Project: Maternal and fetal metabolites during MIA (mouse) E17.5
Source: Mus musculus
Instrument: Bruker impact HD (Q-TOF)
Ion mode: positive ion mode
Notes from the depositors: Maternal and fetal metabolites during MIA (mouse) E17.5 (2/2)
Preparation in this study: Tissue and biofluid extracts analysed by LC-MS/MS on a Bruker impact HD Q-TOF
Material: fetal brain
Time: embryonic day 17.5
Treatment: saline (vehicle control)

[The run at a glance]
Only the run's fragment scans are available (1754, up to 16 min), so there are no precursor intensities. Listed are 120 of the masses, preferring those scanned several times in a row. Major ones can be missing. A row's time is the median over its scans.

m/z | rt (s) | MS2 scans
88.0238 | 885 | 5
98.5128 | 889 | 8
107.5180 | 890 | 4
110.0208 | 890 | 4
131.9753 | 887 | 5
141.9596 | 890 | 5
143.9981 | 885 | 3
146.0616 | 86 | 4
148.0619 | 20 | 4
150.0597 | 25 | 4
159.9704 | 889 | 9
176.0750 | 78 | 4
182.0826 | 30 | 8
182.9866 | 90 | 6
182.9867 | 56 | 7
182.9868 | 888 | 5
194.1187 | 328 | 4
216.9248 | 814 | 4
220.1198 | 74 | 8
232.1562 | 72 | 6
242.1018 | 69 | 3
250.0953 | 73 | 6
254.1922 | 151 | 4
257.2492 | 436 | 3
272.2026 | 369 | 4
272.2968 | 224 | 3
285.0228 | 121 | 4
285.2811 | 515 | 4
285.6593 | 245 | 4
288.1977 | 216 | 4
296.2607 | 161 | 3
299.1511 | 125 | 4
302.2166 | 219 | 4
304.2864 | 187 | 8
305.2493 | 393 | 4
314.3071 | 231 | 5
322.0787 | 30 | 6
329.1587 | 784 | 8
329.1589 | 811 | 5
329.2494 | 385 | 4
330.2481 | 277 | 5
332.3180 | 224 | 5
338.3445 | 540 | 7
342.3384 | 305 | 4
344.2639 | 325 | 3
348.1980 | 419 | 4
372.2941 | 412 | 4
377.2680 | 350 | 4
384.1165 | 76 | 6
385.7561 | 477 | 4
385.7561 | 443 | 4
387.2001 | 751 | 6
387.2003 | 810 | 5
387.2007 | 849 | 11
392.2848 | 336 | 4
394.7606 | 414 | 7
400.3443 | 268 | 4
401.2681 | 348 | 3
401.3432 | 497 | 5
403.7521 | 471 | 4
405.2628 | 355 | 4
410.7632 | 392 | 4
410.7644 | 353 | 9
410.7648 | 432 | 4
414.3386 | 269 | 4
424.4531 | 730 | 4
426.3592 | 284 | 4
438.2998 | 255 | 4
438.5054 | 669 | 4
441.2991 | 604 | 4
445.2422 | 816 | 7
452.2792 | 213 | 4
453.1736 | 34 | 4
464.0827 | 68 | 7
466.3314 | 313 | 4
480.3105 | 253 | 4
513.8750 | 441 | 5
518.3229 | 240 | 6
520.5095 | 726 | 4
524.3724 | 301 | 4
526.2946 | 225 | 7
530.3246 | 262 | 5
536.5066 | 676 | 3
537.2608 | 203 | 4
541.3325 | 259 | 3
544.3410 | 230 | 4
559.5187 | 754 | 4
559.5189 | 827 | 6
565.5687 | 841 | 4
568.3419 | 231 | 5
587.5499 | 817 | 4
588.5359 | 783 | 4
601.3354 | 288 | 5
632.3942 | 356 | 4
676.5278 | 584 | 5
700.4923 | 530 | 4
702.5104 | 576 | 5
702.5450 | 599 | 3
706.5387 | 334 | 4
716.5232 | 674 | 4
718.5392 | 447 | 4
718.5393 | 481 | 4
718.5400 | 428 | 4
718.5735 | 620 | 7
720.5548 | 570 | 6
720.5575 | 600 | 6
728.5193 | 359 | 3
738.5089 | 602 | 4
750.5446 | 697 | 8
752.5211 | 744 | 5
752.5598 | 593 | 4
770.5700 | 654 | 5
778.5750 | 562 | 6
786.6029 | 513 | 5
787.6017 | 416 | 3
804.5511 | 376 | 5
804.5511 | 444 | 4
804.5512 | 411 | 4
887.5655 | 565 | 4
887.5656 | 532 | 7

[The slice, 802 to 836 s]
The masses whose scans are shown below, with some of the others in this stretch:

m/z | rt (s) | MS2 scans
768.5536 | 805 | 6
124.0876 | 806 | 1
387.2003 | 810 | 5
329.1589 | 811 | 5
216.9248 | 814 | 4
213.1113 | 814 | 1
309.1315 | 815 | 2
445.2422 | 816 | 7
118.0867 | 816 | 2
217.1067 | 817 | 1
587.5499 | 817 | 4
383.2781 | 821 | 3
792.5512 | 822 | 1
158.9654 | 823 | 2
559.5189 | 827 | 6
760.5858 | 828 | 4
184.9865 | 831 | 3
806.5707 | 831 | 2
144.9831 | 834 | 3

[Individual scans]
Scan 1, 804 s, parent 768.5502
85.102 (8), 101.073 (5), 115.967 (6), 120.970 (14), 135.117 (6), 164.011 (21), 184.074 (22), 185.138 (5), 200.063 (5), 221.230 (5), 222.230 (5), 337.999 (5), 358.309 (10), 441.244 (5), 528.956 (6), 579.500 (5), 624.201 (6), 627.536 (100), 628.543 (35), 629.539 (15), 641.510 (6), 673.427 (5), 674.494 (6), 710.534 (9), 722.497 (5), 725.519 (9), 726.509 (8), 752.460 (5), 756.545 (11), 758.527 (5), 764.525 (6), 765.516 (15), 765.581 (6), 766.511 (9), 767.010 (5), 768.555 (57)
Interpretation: Tentative composition C43H79NO8P+. (p = 0.74)

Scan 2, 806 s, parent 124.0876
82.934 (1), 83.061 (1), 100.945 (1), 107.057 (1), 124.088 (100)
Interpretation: Ion formula C6H10N3+; adduct and structure open.

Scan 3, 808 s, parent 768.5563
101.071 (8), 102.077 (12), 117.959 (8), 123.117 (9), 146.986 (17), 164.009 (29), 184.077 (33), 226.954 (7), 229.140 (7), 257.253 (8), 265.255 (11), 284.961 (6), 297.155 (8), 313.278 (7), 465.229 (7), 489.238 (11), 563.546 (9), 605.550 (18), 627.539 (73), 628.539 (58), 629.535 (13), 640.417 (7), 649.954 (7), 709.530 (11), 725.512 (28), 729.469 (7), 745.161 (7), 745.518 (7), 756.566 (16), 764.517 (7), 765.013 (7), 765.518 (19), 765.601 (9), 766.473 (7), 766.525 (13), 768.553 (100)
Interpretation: Ion formula C43H79NO8P+; adduct and structure open. (p = 0.91) Class: Glycerophospholipids.

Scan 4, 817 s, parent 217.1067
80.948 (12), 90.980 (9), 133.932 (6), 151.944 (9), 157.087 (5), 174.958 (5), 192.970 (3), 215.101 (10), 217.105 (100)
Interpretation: Reads as inorganic or metal-containing ion. A better scan would help confirm this. (p = 0.77)

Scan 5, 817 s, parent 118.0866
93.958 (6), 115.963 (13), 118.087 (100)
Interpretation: Ion formula C5H12NO2+; adduct and structure open.

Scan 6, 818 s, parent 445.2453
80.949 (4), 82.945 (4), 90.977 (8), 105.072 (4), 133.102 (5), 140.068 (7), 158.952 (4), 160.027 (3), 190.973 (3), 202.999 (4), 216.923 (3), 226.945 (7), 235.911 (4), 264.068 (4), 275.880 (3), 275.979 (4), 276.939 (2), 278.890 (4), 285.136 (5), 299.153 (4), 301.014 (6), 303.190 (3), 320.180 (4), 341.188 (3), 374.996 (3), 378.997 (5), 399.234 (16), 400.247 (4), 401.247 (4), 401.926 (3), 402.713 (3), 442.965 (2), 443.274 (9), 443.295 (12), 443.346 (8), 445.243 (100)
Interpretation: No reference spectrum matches. Formula: undetermined. Small ions: 133.102 C10H13+, 105.072 C8H9+.

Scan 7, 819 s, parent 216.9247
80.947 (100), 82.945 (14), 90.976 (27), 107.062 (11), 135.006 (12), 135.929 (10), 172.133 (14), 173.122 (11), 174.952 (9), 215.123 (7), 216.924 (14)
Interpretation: Likely salt cluster ion: C2O2ClF3Na3+. (p = 0.97)

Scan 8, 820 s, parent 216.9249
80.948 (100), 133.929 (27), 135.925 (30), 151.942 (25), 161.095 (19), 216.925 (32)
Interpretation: Reads as inorganic or metal-containing ion. (p = 0.80)

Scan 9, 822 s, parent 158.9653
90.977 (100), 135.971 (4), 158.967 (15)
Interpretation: Reads as salt cluster ion. A better scan would help confirm this. (p = 0.95)

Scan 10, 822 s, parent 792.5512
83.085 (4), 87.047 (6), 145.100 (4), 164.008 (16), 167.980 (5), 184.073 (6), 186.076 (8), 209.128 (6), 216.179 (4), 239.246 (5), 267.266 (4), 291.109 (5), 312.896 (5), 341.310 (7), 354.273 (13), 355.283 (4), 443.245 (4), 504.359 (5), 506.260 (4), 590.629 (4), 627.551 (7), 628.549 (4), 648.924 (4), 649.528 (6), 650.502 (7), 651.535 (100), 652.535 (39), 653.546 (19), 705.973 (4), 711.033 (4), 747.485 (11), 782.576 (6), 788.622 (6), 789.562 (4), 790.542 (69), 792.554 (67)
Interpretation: Tentative composition C45H79NO8P+.

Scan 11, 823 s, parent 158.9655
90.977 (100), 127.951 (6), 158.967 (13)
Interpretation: Reads as salt cluster ion. A better scan would help confirm this. (p = 0.91)

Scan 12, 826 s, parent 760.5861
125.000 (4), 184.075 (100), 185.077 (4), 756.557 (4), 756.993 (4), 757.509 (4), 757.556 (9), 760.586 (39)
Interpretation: PC 34:1, C42H82NO8P, [M+H]+; phosphatidylcholine by its class-specific fragments.

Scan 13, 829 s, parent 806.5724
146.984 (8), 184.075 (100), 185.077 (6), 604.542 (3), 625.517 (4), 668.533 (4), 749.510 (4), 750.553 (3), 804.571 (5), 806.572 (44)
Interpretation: Ion C46H81NO8P+, likely [M+H]+ of C46H80NO8P; structure open. (p = 0.83) Class: Glycerophospholipids.

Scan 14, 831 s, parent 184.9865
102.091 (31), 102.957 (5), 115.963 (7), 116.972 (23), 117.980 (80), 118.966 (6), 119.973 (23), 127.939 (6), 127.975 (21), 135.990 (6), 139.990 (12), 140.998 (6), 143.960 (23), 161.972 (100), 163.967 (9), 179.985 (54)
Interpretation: Reads as inorganic or metal-containing ion. (p = 0.80)

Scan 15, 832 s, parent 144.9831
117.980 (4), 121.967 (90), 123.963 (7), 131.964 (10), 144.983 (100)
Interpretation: Reads as inorganic or metal-containing ion. A better scan would help confirm this. (p = 0.77)

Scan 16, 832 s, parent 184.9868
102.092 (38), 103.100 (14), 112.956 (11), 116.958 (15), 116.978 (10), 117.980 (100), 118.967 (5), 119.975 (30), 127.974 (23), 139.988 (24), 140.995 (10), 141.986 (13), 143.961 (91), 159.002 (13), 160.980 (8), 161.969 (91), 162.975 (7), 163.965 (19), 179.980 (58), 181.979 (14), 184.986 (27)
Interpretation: Reads as inorganic or metal-containing ion. (p = 0.80)

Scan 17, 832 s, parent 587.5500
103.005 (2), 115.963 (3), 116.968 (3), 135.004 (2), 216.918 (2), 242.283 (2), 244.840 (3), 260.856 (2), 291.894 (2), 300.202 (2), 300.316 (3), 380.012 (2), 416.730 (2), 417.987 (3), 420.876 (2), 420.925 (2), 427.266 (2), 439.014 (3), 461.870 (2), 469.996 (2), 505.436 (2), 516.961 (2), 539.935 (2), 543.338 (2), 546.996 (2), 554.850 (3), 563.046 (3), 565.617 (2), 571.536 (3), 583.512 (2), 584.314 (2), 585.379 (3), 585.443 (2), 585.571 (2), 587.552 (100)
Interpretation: Tentative composition C36H72N2NaO2+. Another ion of the same compound would help confirm this.

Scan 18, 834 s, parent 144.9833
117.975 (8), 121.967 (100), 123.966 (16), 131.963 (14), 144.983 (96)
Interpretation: Reads as inorganic or metal-containing ion. (p = 0.80)

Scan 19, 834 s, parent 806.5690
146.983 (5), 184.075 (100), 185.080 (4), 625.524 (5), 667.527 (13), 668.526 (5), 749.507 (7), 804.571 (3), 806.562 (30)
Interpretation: Ion C46H81NO8P+, likely [M+H]+ of C46H80NO8P; structure open. (p = 0.92) Class: Glycerophospholipids.

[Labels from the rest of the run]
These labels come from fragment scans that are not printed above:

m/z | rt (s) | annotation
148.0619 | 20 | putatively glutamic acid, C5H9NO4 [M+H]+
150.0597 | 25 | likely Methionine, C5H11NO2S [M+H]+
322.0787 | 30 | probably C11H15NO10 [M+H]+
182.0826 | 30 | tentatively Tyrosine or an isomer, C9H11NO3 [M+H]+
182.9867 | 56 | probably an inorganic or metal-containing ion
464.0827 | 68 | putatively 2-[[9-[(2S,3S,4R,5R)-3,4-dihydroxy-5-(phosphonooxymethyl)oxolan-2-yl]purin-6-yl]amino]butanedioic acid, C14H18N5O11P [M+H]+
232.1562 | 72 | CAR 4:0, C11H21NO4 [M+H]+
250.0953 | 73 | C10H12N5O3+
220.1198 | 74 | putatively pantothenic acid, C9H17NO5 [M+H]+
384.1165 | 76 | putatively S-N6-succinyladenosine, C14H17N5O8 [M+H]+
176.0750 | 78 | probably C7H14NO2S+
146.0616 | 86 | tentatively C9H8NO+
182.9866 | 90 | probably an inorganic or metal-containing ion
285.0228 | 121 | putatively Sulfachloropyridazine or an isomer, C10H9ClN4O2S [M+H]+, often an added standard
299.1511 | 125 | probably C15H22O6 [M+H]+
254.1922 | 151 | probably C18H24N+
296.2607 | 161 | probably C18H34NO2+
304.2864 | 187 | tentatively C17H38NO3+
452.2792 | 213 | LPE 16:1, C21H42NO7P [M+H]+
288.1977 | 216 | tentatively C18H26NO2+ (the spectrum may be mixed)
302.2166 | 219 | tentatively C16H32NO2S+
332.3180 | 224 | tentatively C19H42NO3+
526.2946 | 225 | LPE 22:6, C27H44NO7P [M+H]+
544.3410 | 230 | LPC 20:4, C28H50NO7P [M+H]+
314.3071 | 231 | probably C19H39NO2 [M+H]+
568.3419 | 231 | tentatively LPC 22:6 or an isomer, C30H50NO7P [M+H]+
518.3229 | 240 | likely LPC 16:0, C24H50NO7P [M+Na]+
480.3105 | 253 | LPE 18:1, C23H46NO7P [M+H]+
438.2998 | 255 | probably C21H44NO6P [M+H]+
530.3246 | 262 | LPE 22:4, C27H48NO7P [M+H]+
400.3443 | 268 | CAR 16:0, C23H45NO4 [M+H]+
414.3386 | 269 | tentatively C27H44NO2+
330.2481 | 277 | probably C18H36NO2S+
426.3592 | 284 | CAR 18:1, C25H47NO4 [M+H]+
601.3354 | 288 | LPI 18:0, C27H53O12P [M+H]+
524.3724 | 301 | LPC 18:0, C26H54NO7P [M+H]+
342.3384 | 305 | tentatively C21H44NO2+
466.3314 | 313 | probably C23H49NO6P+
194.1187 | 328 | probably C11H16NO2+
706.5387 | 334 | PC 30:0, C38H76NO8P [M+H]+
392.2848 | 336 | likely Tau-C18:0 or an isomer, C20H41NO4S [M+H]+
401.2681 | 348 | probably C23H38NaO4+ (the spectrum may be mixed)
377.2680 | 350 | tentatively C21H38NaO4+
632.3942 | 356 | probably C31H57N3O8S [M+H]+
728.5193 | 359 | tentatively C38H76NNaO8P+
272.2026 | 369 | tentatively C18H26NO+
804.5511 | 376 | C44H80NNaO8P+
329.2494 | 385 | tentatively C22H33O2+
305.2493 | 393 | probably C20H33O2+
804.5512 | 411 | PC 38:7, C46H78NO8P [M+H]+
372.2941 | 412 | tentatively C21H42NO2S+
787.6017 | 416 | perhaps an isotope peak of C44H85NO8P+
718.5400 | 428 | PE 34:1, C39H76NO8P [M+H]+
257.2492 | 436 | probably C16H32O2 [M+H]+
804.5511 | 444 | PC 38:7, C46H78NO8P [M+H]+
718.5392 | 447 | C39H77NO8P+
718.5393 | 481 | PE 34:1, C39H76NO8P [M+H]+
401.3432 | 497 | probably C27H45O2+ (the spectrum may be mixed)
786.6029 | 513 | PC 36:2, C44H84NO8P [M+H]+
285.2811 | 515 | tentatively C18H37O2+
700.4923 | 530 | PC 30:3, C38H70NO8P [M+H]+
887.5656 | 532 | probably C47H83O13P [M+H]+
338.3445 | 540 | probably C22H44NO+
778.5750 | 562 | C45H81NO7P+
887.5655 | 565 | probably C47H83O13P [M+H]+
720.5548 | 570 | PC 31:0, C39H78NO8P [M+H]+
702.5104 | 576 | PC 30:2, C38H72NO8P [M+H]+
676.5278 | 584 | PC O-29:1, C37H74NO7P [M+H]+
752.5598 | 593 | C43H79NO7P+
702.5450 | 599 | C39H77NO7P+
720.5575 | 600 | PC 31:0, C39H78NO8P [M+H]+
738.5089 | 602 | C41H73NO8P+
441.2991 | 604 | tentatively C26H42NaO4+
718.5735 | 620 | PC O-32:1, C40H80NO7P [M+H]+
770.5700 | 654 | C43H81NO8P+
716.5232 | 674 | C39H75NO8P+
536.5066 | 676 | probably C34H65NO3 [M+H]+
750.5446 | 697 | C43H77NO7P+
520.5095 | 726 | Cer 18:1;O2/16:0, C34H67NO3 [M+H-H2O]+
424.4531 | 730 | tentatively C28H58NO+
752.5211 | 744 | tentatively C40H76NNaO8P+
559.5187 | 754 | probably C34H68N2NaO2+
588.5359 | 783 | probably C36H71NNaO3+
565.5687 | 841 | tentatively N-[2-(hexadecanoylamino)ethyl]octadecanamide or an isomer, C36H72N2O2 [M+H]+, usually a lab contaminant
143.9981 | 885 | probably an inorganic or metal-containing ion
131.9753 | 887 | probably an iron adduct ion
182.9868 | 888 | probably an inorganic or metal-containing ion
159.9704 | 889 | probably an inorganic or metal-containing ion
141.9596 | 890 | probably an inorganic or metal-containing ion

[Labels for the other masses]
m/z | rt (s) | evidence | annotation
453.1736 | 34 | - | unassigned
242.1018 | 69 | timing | probably [M+Na]+ of the molecule that gives 220.1198 (putatively pantothenic acid)
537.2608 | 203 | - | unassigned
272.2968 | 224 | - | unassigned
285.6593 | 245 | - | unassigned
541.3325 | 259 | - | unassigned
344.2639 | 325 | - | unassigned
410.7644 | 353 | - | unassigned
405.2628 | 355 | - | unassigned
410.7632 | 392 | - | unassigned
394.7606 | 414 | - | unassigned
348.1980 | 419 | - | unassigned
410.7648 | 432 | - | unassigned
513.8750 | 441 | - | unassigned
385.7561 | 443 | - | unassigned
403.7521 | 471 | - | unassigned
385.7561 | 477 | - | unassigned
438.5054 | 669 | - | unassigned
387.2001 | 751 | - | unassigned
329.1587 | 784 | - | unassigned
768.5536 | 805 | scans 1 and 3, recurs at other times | tentatively C43H79NO8P+ (perhaps background, or a peak's tail)
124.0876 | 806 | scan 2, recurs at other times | probably C6H10N3+ (perhaps background, or a peak's tail)
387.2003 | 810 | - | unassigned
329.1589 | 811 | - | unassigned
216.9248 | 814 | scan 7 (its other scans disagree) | probably a salt cluster ion
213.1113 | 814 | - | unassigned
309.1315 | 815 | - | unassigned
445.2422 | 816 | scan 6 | unassigned
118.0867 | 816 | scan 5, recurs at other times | probably C5H12NO2+ (perhaps background, or a peak's tail)
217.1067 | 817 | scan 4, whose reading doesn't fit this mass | unassigned
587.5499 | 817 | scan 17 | tentatively C36H72N2NaO2+
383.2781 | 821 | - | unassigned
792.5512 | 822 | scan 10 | tentatively C45H79NO8P+
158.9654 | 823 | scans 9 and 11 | probably a salt cluster ion
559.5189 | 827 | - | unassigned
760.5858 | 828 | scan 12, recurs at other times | PC 34:1, C42H82NO8P [M+H]+ (perhaps background, or a peak's tail)
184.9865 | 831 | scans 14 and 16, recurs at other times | probably an inorganic or metal-containing ion (perhaps background, or a peak's tail)
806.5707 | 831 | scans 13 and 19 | probably C46H80NO8P [M+H]+
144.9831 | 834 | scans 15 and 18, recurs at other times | probably an inorganic or metal-containing ion (perhaps background, or a peak's tail)
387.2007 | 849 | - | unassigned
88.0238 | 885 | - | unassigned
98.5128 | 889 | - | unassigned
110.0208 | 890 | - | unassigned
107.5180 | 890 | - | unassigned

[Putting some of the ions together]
- At 74 s, 2 masses probably come from one molecule, putatively pantothenic acid (C9H17NO5): 220.1198 [M+H]+ and 242.1018 [M+Na]+.